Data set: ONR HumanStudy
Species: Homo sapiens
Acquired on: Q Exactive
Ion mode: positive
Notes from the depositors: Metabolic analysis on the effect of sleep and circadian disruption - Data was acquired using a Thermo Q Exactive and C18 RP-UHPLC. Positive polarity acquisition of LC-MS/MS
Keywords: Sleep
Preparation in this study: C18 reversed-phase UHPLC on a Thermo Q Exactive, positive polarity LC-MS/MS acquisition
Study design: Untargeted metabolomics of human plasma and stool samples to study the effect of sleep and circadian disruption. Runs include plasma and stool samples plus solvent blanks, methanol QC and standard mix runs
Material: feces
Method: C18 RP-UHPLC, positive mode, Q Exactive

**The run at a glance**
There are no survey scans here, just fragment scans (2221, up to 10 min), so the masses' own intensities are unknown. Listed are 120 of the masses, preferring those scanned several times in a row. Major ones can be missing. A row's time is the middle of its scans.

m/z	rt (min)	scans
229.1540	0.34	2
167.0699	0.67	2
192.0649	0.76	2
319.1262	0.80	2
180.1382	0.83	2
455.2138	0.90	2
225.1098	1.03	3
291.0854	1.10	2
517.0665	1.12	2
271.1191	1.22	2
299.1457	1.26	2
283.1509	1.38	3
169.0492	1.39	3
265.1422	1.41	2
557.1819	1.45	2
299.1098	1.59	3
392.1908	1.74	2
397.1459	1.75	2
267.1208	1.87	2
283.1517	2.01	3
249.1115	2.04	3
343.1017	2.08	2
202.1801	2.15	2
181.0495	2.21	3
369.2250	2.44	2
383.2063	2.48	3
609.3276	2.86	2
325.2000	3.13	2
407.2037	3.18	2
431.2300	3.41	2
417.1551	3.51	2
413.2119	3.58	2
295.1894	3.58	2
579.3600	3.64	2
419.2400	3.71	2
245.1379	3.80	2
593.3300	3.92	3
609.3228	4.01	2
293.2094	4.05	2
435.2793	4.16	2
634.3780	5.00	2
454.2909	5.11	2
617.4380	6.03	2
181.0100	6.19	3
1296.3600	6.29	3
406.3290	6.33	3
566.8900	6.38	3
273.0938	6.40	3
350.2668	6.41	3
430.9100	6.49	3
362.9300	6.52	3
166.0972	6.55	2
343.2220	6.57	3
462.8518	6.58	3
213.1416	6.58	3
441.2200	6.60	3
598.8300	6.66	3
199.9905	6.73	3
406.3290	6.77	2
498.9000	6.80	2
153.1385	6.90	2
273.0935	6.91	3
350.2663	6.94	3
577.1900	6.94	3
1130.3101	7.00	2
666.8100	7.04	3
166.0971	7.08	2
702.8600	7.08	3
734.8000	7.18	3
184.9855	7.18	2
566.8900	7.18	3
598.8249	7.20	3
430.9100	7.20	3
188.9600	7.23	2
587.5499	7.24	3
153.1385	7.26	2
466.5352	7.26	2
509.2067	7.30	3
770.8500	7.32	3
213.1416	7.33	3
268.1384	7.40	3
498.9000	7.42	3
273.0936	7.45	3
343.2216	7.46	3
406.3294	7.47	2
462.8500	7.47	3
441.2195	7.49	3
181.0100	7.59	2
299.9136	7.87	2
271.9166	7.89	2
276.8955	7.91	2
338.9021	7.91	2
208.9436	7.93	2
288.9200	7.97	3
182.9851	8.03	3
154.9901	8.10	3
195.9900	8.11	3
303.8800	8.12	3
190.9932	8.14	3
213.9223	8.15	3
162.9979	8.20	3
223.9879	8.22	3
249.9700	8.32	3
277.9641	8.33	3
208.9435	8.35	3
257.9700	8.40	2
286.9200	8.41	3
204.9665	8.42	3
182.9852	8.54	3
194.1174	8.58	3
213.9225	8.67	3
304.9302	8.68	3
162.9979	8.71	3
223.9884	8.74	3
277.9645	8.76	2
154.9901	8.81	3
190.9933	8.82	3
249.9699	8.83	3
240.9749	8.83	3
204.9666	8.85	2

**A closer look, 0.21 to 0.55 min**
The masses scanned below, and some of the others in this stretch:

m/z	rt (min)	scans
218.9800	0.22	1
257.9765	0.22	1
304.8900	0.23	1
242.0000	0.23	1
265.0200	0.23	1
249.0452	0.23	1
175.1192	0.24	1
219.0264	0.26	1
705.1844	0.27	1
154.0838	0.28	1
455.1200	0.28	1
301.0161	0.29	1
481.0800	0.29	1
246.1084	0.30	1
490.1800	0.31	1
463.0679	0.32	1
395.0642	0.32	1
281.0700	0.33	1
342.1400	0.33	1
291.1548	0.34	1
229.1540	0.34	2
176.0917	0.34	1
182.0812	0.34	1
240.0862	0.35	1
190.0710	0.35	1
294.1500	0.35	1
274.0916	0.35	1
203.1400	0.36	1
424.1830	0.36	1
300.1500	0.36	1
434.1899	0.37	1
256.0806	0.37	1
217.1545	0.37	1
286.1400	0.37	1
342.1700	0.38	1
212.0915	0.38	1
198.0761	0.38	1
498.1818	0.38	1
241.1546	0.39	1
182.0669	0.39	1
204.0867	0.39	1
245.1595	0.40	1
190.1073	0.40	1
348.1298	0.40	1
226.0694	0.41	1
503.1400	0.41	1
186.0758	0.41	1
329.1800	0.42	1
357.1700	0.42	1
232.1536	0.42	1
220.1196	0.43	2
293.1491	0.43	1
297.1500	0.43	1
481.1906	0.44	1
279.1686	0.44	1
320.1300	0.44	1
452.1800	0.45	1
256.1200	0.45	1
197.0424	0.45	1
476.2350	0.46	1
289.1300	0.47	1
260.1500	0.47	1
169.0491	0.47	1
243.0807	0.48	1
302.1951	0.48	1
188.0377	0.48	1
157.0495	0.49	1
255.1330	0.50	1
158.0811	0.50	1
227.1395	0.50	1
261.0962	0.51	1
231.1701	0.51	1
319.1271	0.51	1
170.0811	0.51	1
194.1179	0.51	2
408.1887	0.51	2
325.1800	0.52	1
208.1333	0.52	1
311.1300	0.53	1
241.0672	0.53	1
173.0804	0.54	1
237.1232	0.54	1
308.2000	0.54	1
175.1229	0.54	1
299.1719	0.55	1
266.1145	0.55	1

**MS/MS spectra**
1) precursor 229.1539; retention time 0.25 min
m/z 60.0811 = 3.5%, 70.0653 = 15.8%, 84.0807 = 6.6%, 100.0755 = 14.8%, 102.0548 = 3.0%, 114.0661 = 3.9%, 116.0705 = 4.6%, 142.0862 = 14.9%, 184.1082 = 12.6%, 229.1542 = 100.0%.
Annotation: The ion is C11H21N2O3+. Confidence 0.97.
Assigned peaks: 229.1542 precursor; 142.0862 C7H12NO2+; 116.0705 C5H10NO2+; 102.0548 C4H8NO2+; 100.0755 C5H10NO+; 84.0807 C5H10N+; 70.0653 C4H8N+; 60.0811 C3H10N+

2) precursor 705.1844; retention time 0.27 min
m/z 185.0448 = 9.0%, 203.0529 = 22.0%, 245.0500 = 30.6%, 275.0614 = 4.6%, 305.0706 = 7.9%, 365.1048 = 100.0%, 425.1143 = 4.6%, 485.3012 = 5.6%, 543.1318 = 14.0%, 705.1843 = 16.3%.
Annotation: Best ion formula, uncertain: C27H38NaO20+. Confidence 0.68.
Assigned peaks: 705.1843 precursor; 543.1318 C21H28NaO15+; 425.1143 C12H25O16+; 365.1048 C12H22NaO11+; 305.0706 C8H17O12+; 275.0614 C7H15O11+; 245.0500 C6H13O10+; 203.0529 C6H12NaO6+; 185.0448 C8H9O5+

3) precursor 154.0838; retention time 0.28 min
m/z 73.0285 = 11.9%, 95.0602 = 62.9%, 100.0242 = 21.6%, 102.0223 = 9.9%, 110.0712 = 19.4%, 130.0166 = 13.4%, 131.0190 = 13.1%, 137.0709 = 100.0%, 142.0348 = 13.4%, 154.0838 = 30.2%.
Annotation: Best ion formula, uncertain: C6H13NNaO2+. This spectrum alone may not be enough to confirm it. Much of the strong signal is not assigned to this ion.

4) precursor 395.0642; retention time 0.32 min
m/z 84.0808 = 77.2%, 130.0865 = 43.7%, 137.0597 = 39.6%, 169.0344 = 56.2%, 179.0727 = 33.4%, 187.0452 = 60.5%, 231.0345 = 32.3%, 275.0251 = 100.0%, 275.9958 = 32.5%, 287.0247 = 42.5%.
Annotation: Fragments with one fitting formula: 84.0808 C5H10N+. No confident formula. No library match.

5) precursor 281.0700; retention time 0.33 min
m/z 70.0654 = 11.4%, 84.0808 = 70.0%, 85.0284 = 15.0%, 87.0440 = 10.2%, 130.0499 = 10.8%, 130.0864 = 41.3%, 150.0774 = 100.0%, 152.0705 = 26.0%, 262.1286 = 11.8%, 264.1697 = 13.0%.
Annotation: Fragments with one fitting formula: 87.0440 C4H7O2+, 85.0284 C4H5O2+, 84.0808 C5H10N+, 70.0654 C4H8N+. No confident formula. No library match.

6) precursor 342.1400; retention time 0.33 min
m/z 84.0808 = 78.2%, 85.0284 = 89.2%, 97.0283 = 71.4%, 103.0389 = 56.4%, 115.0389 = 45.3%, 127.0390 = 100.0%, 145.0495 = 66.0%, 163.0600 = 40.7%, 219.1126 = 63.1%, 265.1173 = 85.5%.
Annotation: The ion is C12H24NO10+. Confidence 1.00.
Assigned peaks: 163.0600 C6H11O5+; 145.0495 C6H9O4+; 127.0390 C6H7O3+; 115.0389 C5H7O3+; 103.0389 C4H7O3+; 97.0283 C5H5O2+; 85.0284 C4H5O2+

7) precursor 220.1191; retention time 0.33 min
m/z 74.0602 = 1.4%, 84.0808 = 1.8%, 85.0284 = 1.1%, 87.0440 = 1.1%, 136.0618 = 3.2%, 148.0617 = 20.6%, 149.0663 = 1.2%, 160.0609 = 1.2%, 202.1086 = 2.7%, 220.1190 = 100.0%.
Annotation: [M+H]+ of C10H13N5O, probably Zeatin, CC(=CCNc1nc[nH]c2ncnc1-2)CO. Confidence 0.88.
Assigned peaks: 220.1190 precursor; 202.1086 C10H12N5+; 160.0609 C7H6N5+; 148.0617 C6H6N5+ (*CNc1nc[nH]c2ncnc1-2); 136.0618 C5H6N5+ protonated adenine; 84.0808 C5H10N+; 74.0602 C3H8NO+
Candidates for C10H13N5O [M+H]+, with the chance of each: 88% Zeatin, CC(=CCNc1nc[nH]c2ncnc1-2)CO; 12% other

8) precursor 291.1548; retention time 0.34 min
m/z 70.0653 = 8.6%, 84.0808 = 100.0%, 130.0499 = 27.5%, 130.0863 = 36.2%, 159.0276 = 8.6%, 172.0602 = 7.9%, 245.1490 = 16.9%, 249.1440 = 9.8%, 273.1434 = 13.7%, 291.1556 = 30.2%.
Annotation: C12H23N2O6+; most likely C12H22N2O6 as [M+H]+. No structure assigned. Confidence 0.97.
Assigned peaks: 291.1556 precursor; 273.1434 C12H21N2O5+; 249.1440 C10H21N2O5+; 245.1490 C11H21N2O4+; 172.0602 C7H10NO4+; 159.0276 C6H7O5+; 130.0863 C6H12NO2+; 130.0499 C5H8NO3+; 84.0808 C5H10N+; 70.0653 C4H8N+
Candidates for C12H22N2O6 [M+H]+, with the chance of each: 10% CC(O)(CC(=O)O)CC(=O)NC(CCCCN)C(=O)O; 7% CC(O)(CC(=O)O)CC(=O)NCCCCC(N)C(=O)O (in silico); 83% other

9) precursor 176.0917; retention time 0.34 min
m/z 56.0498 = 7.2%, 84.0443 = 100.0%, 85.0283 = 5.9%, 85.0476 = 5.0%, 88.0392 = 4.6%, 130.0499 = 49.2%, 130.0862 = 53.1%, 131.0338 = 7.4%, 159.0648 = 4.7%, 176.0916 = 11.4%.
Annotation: [M+H]+ of C7H13NO4, probably Poly(gamma-ethyl L-glutamate), CCOC(=O)CCC(N)C(=O)O. Confidence 0.76.
Assigned peaks: 176.0916 precursor; 159.0648 C7H11O4+; 131.0338 C5H7O4+; 130.0862 C6H12NO2+; 130.0499 C5H8NO3+; 88.0392 C3H6NO2+; 85.0283 C4H5O2+; 84.0443 C4H6NO+; 56.0498 C3H6N+
Candidates for C7H13NO4 [M+H]+, with the chance of each: 76% Poly(gamma-ethyl L-glutamate), CCOC(=O)CCC(N)C(=O)O; 24% other

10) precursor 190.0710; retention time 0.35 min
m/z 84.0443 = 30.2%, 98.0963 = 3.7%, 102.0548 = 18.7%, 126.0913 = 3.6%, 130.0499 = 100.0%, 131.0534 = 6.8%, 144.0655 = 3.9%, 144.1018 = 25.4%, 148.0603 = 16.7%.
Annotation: Neutral formula C7H11NO5 ([M+H]+); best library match N-acetyl-dl-glutamic acid, SMILES CC(=O)NC(CCC(=O)O)C(=O)O.
Assigned peaks: 148.0603 C5H10NO4+; 144.0655 C6H10NO3+; 130.0499 C5H8NO3+ (*CC(NC(C)=O)C(=O)O); 102.0548 C4H8NO2+; 84.0443 C4H6NO+

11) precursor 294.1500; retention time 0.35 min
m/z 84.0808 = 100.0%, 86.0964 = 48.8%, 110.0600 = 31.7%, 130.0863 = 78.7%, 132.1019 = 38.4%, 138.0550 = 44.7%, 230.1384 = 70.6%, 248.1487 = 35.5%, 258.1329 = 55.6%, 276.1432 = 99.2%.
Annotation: Fragments with one fitting formula: 86.0964 C5H12N+, 84.0808 C5H10N+. No confident formula. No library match.

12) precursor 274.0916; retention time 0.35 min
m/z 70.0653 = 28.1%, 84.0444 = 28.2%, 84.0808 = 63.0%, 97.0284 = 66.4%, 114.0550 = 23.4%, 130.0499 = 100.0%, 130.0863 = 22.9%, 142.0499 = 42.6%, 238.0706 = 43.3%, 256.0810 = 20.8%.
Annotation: Best ion formula, uncertain: C11H16NO7+. Confidence 0.74.
Assigned peaks: 256.0810 C11H14NO6+; 238.0706 C11H12NO5+; 142.0499 C6H8NO3+; 130.0863 C6H12NO2+; 130.0499 C5H8NO3+; 114.0550 C5H8NO2+; 97.0284 C5H5O2+; 84.0808 C5H10N+; 84.0444 C4H6NO+; 70.0653 C4H8N+

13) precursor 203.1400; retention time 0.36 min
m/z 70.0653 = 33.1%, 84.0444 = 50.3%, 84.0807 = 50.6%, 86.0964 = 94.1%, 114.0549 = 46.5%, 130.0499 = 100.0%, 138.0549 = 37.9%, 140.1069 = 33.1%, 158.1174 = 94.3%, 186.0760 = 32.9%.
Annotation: C9H19N2O3+; most likely C9H18N2O3 as [M+H]+. No structure assigned. Confidence 0.80.
Assigned peaks: 158.1174 C8H16NO2+; 140.1069 C8H14NO+; 130.0499 C5H8NO3+; 114.0549 C5H8NO2+; 86.0964 C5H12N+; 84.0807 C5H10N+; 84.0444 C4H6NO+; 70.0653 C4H8N+

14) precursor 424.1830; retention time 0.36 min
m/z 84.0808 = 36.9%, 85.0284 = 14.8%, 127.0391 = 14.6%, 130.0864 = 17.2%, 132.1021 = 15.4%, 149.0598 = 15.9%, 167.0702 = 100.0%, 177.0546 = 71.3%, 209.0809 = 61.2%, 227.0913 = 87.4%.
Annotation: The ion is C17H30NO11+. Confidence 1.00.
Assigned peaks: 227.0913 C11H15O5+; 209.0809 C11H13O4+; 177.0546 C10H9O3+; 167.0702 C9H11O3+; 149.0598 C9H9O2+; 127.0391 C6H7O3+; 85.0284 C4H5O2+

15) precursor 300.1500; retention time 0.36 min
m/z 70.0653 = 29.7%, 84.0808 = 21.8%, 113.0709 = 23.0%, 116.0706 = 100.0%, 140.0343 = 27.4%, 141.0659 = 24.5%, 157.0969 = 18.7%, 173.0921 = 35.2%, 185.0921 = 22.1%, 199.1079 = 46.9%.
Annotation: Fragments with one fitting formula: 113.0709 C5H9N2O+, 84.0808 C5H10N+, 70.0653 C4H8N+. No confident formula. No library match.

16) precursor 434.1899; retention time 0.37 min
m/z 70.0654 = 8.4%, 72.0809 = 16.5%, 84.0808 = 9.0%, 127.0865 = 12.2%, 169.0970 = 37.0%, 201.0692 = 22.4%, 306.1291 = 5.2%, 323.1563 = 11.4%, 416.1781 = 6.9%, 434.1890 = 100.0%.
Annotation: C17H32N5O4S2+; most likely C17H31N5O4S2 as [M+H]+. No structure assigned. Confidence 0.86. Likely class: Carboxylic acids and derivatives.
Assigned peaks: 434.1890 precursor; 416.1781 C17H30N5O3S2+; 323.1563 C12H27N4O2S2+; 169.0970 C8H13N2O2+; 127.0865 C6H11N2O+; 84.0808 C5H10N+; 72.0809 C4H10N+; 70.0654 C4H8N+

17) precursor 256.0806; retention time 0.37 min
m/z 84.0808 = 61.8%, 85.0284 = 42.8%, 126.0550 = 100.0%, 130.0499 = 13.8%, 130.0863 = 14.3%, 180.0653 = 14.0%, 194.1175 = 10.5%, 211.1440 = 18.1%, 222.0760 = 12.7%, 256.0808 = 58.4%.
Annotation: Tentatively Diroximel, COC(=O)C=CC(=O)OCCN1C(=O)CCC1=O (C11H13NO6, [M+H]+). Confidence 0.58.
Assigned peaks: 256.0808 precursor; 180.0653 C9H10NO3+; 130.0499 C5H8NO3+; 126.0550 C6H8NO2+; 85.0284 C4H5O2+; 84.0808 C5H10N+
Candidates for C11H13NO6 [M+H]+, with the chance of each: 58% Diroximel, COC(=O)C=CC(=O)OCCN1C(=O)CCC1=O; 9% 2-(3-hydroxy-2-methyl-4-oxo-1-pyridinyl)pentanedioic acid, Cc1c(O)c(=O)ccn1C(CCC(=O)O)C(=O)O; 6% COC(=O)C=CC(=O)OCCN1C(=O)C=CC1O; 27% other

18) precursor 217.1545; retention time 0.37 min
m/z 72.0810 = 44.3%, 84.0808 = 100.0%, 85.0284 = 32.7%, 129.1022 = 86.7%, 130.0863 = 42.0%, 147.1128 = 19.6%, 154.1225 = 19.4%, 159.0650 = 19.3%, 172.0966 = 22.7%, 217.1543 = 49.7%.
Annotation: C10H21N2O3+; most likely C10H20N2O3 as [M+H]+. No structure assigned. Confidence 0.91. Likely class: Carboxylic acids and derivatives.
Assigned peaks: 217.1543 precursor; 172.0966 C8H14NO3+; 154.1225 C9H16NO+; 147.1128 C6H15N2O2+; 130.0863 C6H12NO2+; 129.1022 C6H13N2O+; 85.0284 C4H5O2+; 84.0808 C5H10N+; 72.0810 C4H10N+

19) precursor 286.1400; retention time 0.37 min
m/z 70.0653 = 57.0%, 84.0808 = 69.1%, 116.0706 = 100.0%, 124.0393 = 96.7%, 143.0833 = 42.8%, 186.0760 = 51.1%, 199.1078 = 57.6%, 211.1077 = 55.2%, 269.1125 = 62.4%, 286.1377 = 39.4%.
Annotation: C12H20N3O5+; most likely C12H19N3O5 as [M+H]+. No structure assigned. Confidence 0.77.
Assigned peaks: 286.1377 precursor; 269.1125 C12H17N2O5+; 211.1077 C10H15N2O3+; 199.1078 C9H15N2O3+; 186.0760 C8H12NO4+; 124.0393 C6H6NO2+; 116.0706 C5H10NO2+; 84.0808 C5H10N+; 70.0653 C4H8N+

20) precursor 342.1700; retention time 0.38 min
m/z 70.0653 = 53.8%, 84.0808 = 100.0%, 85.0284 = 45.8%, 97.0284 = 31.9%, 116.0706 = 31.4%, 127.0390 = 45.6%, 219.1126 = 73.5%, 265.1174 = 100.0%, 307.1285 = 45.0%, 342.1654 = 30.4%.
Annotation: Fragments with one fitting formula: 116.0706 C5H10NO2+, 85.0284 C4H5O2+, 84.0808 C5H10N+, 70.0653 C4H8N+. No confident formula. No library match.

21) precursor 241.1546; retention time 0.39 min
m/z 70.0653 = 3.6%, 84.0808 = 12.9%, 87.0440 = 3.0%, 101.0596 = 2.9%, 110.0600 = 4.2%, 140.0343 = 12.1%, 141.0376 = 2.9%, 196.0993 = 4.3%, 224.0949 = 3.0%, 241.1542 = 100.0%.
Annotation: Best ion formula, uncertain: C12H21N2O3+. Confidence 0.54.
Assigned peaks: 241.1542 precursor; 140.0343 C6H6NO3+; 110.0600 C6H8NO+; 101.0596 C5H9O2+; 87.0440 C4H7O2+; 84.0808 C5H10N+; 70.0653 C4H8N+

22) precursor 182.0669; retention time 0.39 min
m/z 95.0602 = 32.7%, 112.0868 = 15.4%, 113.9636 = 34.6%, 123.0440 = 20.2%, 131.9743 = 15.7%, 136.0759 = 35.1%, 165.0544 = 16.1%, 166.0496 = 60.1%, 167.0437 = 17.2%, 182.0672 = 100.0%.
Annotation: Best ion formula, uncertain: C6H8N5O2+. This scan alone may not settle the call.

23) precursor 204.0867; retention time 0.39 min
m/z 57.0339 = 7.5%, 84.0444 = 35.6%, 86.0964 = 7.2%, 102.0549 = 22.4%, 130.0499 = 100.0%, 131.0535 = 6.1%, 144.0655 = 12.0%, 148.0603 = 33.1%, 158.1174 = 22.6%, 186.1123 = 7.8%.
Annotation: [M+H]+ of C8H13NO5; a weak lead is 2-(propanoylamino)pentanedioic acid, CCC(=O)NC(CCC(=O)O)C(=O)O or something close to it. Confidence 0.58.
Assigned peaks: 148.0603 C5H10NO4+; 144.0655 C6H10NO3+; 130.0499 C5H8NO3+; 102.0549 C4H8NO2+; 86.0964 C5H12N+; 84.0444 C4H6NO+; 57.0339 C3H5O+
Candidates for C8H13NO5 [M+H]+, with the chance of each: 42% 2-(propanoylamino)pentanedioic acid, CCC(=O)NC(CCC(=O)O)C(=O)O; 58% other

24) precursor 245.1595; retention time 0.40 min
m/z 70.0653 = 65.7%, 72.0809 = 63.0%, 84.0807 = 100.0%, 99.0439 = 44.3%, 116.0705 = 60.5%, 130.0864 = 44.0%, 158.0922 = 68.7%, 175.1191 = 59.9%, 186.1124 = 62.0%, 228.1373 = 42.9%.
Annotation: Fragments with one fitting formula: 116.0705 C5H10NO2+, 84.0807 C5H10N+, 72.0809 C4H10N+, 70.0653 C4H8N+. Formula candidates: C10H21N4O3+, score 0.25. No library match. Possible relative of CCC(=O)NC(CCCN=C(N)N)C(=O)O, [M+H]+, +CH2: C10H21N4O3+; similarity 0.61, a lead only.

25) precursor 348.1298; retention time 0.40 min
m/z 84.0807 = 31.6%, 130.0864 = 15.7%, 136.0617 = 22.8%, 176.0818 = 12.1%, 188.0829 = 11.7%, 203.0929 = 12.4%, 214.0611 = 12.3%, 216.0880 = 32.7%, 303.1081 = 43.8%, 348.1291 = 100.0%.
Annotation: [M+H]+ of C15H17N5O5; probably Kinetin Riboside, OCC1OC(n2cnc3c(NCc4ccco4)ncnc32)C(O)C1O or a near isomer. Confidence 0.75.
Assigned peaks: 348.1291 precursor; 303.1081 C14H15N4O4+; 216.0880 C10H10N5O+; 214.0611 C11H8N3O2+; 203.0929 C10H11N4O+; 176.0818 C9H10N3O+; 136.0617 C5H6N5+; 130.0864 C6H12NO2+; 84.0807 C5H10N+
Candidates for C15H17N5O5 [M+H]+, with the chance of each: 36% Kinetin Riboside, OCC1OC(n2cnc3c(NCc4ccco4)ncnc32)C(O)C1O; 64% other

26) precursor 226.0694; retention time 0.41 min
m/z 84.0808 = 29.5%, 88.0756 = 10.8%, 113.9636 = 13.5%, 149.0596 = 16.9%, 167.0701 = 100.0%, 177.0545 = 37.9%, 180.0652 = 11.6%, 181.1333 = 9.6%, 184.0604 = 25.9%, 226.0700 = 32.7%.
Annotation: Appears at about the same time as scan 23, and together they fit one molecule, C8H13NO5, as [M+H]+ there and [M+Na]+ here. So this ion is probably C8H13NNaO5+.

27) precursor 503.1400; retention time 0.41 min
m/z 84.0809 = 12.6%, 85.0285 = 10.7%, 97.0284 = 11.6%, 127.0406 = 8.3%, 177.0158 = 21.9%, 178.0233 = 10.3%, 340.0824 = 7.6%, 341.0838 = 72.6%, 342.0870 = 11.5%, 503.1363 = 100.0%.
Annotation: Fragments with one fitting formula: 85.0285 C4H5O2+, 84.0809 C5H10N+. No confident formula. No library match.

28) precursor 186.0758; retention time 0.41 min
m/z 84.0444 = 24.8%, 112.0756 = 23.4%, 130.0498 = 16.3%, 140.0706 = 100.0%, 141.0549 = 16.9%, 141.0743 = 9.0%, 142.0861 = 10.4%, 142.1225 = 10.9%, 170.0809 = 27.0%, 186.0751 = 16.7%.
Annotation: Appears at about the same time as scan 23, and the two masses fit one molecule, C8H13NO5, as [M+H]+ there and [M+H-H2O]+ here. The ion is then C8H12NO4+.
Assigned peaks: 186.0751 precursor; 142.0861 C7H12NO2+; 141.0549 C7H9O3+; 140.0706 C7H10NO2+; 130.0498 C5H8NO3+; 112.0756 C6H10NO+; 84.0444 C4H6NO+

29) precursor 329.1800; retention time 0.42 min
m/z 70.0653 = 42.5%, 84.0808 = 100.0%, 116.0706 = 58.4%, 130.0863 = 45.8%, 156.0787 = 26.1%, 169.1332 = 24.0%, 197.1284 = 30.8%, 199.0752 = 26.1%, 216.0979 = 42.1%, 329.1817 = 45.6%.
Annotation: Fragments with one fitting formula: 116.0706 C5H10NO2+, 84.0808 C5H10N+, 70.0653 C4H8N+. Formula candidates: C14H25N4O5+, score 0.46. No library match.

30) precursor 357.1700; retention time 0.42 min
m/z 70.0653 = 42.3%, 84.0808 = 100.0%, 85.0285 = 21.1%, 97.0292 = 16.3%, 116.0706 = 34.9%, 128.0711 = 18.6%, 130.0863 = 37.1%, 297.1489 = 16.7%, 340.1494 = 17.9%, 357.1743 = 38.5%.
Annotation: Precursor loses C2H4O2 to 297.1489. Fragments with one fitting formula: 128.0711 C6H10NO2+, 116.0706 C5H10NO2+, 97.0292 C5H5O2+, 85.0285 C4H5O2+, 84.0808 C5H10N+, 70.0653 C4H8N+. No confident formula. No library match.

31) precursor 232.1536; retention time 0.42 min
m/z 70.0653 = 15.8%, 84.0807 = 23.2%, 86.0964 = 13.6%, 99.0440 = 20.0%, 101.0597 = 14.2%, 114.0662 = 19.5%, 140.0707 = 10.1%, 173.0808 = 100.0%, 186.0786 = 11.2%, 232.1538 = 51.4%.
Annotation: Best ion formula, uncertain: C11H22NO4+. Confidence 0.81.
Assigned peaks: 232.1538 precursor; 173.0808 C8H13O4+; 101.0597 C5H9O2+; 99.0440 C5H7O2+; 86.0964 C5H12N+; 84.0807 C5H10N+; 70.0653 C4H8N+

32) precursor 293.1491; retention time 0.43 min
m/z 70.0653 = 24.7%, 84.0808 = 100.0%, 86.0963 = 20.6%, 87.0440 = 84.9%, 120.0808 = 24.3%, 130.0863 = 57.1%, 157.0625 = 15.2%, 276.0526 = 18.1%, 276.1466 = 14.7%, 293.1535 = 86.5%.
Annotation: Formula candidates: C15H21N2O4+, score 0.89. The first would be C15H20N2O4 as [M+H]+. If C15H21N2O4+: fragment formulas: 130.0863 C6H12NO2+, 120.0808 C8H10N+, 87.0440 C4H7O2+, 86.0963 C5H12N+, 84.0808 C5H10N+, 70.0653 C4H8N+. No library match.

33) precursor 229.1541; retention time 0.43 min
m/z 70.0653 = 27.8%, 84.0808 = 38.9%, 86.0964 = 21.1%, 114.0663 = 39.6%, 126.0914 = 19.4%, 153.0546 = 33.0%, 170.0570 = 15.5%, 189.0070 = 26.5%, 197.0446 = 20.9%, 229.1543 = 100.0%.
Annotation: C11H21N2O3+; most likely C11H20N2O3 as [M+H]+. No structure assigned. Confidence 0.74. Likely class: Carboxylic acids and derivatives. This scan alone may not settle the call.
Assigned peaks: 229.1543 precursor; 126.0914 C7H12NO+; 86.0964 C5H12N+; 84.0808 C5H10N+; 70.0653 C4H8N+

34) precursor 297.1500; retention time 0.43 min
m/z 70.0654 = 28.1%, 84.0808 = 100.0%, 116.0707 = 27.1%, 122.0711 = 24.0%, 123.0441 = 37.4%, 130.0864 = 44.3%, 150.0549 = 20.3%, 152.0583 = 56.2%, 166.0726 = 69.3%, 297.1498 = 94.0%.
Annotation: Fragments with one fitting formula: 116.0707 C5H10NO2+, 84.0808 C5H10N+, 70.0654 C4H8N+. No confident formula. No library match.

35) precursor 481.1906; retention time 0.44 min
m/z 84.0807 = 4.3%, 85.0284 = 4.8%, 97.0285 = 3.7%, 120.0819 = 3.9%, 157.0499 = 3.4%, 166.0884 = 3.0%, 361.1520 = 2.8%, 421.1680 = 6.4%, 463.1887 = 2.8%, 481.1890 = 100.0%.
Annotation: Precursor loses C2H4O2 to 421.1680. Fragments with one fitting formula: 120.0819 C8H10N+, 85.0284 C4H5O2+, 84.0807 C5H10N+. No confident formula. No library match.

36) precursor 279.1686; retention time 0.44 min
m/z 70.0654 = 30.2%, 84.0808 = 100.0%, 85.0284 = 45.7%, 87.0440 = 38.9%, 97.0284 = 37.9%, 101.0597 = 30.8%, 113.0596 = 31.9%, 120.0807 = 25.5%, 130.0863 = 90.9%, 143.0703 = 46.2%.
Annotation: Fragments with one fitting formula: 120.0807 C8H10N+, 87.0440 C4H7O2+, 85.0284 C4H5O2+, 84.0808 C5H10N+, 70.0654 C4H8N+. Formula candidates: C15H23N2O3+, score 0.14. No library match.

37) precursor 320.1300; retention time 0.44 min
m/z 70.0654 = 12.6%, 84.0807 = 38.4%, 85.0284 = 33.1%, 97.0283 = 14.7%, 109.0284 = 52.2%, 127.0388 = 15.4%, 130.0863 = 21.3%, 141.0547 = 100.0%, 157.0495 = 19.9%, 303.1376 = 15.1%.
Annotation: Best ion formula, uncertain: C11H23NNaO8+. This ion alone may not settle the call. Confidence 0.60.
Assigned peaks: 157.0495 C7H9O4+; 141.0547 C7H9O3+; 130.0863 C6H12NO2+; 127.0388 C6H7O3+; 109.0284 C6H5O2+; 97.0283 C5H5O2+; 85.0284 C4H5O2+; 84.0807 C5H10N+; 70.0654 C4H8N+

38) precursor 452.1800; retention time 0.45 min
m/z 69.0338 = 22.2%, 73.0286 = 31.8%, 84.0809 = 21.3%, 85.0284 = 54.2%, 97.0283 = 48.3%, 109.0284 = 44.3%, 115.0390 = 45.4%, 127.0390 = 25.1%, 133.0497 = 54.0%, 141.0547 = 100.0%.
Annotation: The ion is C18H30NO12+. Confidence 0.99.
Assigned peaks: 141.0547 C7H9O3+; 133.0497 C5H9O4+; 127.0390 C6H7O3+; 115.0390 C5H7O3+; 109.0284 C6H5O2+; 97.0283 C5H5O2+; 85.0284 C4H5O2+; 73.0286 C3H5O2+; 69.0338 C4H5O+

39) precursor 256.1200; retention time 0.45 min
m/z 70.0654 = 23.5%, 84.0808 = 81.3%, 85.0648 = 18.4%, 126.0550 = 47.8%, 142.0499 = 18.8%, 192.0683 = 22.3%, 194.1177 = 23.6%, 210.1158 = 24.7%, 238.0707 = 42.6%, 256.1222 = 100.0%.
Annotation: Precursor loses CH2O2 to 210.1158. Fragments with one fitting formula: 84.0808 C5H10N+, 70.0654 C4H8N+. No confident formula. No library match.

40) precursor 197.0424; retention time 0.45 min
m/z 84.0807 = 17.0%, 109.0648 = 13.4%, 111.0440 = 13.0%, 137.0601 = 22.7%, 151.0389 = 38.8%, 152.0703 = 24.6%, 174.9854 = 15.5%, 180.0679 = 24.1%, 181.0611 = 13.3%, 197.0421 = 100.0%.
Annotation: No confident formula. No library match.

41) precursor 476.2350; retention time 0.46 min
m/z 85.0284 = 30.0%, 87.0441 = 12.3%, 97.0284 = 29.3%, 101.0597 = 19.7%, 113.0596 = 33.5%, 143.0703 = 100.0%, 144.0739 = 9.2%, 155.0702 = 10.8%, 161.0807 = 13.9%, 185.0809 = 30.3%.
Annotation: C18H38NO13+; most likely C18H34O13 as [M+NH4]+. No structure assigned. Confidence 0.87.
Assigned peaks: 185.0809 C9H13O4+; 161.0807 C7H13O4+; 155.0702 C8H11O3+; 143.0703 C7H11O3+; 113.0596 C6H9O2+; 101.0597 C5H9O2+; 97.0284 C5H5O2+; 87.0441 C4H7O2+; 85.0284 C4H5O2+

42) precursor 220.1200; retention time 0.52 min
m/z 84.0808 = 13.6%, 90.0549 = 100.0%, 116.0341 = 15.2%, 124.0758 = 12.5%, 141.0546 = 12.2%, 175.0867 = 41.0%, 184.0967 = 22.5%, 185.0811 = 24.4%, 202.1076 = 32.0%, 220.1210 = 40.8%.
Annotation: Best ion formula, uncertain: C10H14N5O+. This scan alone may not settle the call.

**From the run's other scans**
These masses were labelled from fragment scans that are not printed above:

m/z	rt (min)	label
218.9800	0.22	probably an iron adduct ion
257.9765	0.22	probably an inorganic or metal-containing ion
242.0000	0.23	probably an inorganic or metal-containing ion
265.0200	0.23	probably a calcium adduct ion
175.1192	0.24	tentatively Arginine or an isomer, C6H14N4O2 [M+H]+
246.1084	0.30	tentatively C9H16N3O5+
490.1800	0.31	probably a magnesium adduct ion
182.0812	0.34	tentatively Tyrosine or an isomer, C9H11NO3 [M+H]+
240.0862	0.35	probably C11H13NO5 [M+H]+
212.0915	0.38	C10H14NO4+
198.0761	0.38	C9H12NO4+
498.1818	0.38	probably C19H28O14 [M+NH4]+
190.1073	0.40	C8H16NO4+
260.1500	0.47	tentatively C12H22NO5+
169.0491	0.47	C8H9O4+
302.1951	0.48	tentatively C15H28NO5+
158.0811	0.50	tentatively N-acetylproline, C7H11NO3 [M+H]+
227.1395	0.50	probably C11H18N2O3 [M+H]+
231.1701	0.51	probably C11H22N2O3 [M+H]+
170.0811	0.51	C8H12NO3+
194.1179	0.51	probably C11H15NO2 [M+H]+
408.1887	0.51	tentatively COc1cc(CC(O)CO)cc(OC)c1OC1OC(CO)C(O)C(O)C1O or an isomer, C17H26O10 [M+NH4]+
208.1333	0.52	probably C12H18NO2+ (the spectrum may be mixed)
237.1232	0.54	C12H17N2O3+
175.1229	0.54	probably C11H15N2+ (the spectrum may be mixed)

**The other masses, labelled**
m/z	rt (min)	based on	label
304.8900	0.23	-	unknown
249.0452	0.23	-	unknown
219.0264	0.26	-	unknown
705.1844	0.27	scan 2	tentatively C27H38NaO20+
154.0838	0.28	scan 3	tentatively C6H13NNaO2+ (the spectrum may be mixed)
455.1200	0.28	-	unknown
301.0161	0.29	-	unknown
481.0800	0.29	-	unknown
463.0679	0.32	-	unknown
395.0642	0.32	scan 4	unknown
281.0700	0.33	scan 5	unknown
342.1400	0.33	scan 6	C12H24NO10+
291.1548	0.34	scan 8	probably C12H22N2O6 [M+H]+
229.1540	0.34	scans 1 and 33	probably C11H20N2O3 [M+H]+
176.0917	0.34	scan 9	likely Poly(gamma-ethyl L-glutamate), C7H13NO4 [M+H]+
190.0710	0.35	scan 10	putatively N-acetyl-dl-glutamic acid, C7H11NO5 [M+H]+
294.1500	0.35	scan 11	unknown
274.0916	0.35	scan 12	tentatively C11H16NO7+
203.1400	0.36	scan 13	probably C9H18N2O3 [M+H]+
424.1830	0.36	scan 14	C17H30NO11+
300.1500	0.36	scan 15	unknown
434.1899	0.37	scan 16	probably C17H31N5O4S2 [M+H]+
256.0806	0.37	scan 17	tentatively Diroximel, C11H13NO6 [M+H]+
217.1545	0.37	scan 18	probably C10H20N2O3 [M+H]+
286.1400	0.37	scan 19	probably C12H19N3O5 [M+H]+
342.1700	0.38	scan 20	unknown
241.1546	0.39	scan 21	tentatively C12H21N2O3+
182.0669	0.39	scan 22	tentatively C6H8N5O2+
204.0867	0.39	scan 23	tentatively 2-(propanoylamino)pentanedioic acid or an isomer, C8H13NO5 [M+H]+
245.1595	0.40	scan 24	unknown
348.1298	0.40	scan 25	likely Kinetin Riboside or an isomer, C15H17N5O5 [M+H]+
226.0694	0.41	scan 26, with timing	probably [M+Na]+ of the molecule that gives 204.0867 (tentatively 2-(propanoylamino)pentanedioic acid or an isomer)
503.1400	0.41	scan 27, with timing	probably [M+Na]+ of the molecule that gives 498.1818 (C19H28O14)
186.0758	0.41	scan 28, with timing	probably [M+H-H2O]+ of the molecule that gives 204.0867 (tentatively 2-(propanoylamino)pentanedioic acid or an isomer)
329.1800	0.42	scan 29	unknown
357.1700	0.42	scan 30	unknown
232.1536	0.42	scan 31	tentatively C11H22NO4+
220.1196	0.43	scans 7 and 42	likely Zeatin, C10H13N5O [M+H]+
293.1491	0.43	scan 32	unknown
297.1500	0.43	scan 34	unknown
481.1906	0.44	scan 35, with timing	probably [M+Na]+ of the molecule that gives 476.2350 (C18H34O13)
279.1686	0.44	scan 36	unknown
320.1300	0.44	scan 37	tentatively C11H23NNaO8+
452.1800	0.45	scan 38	C18H30NO12+
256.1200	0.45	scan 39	unknown
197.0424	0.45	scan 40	unknown
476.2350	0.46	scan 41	probably C18H34O13 [M+NH4]+
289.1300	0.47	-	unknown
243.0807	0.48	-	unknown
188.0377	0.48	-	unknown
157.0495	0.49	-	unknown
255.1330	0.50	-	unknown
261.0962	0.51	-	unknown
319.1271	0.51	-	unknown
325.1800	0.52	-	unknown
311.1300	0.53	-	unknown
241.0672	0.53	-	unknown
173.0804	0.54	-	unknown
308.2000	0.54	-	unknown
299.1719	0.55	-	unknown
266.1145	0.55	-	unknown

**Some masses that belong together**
- At 0.38 min, 2 masses probably come from one molecule, C19H28O14: 498.1818 [M+NH4]+ and 503.1400 [M+Na]+.
- At 0.39 min, 3 masses probably come from one molecule, tentatively 2-(propanoylamino)pentanedioic acid or an isomer (C8H13NO5): 204.0867 [M+H]+, 226.0694 [M+Na]+ and 186.0758 [M+H-H2O]+.
- At 0.46 min, 2 masses probably come from one molecule, C18H34O13: 476.2350 [M+NH4]+ and 481.1906 [M+Na]+.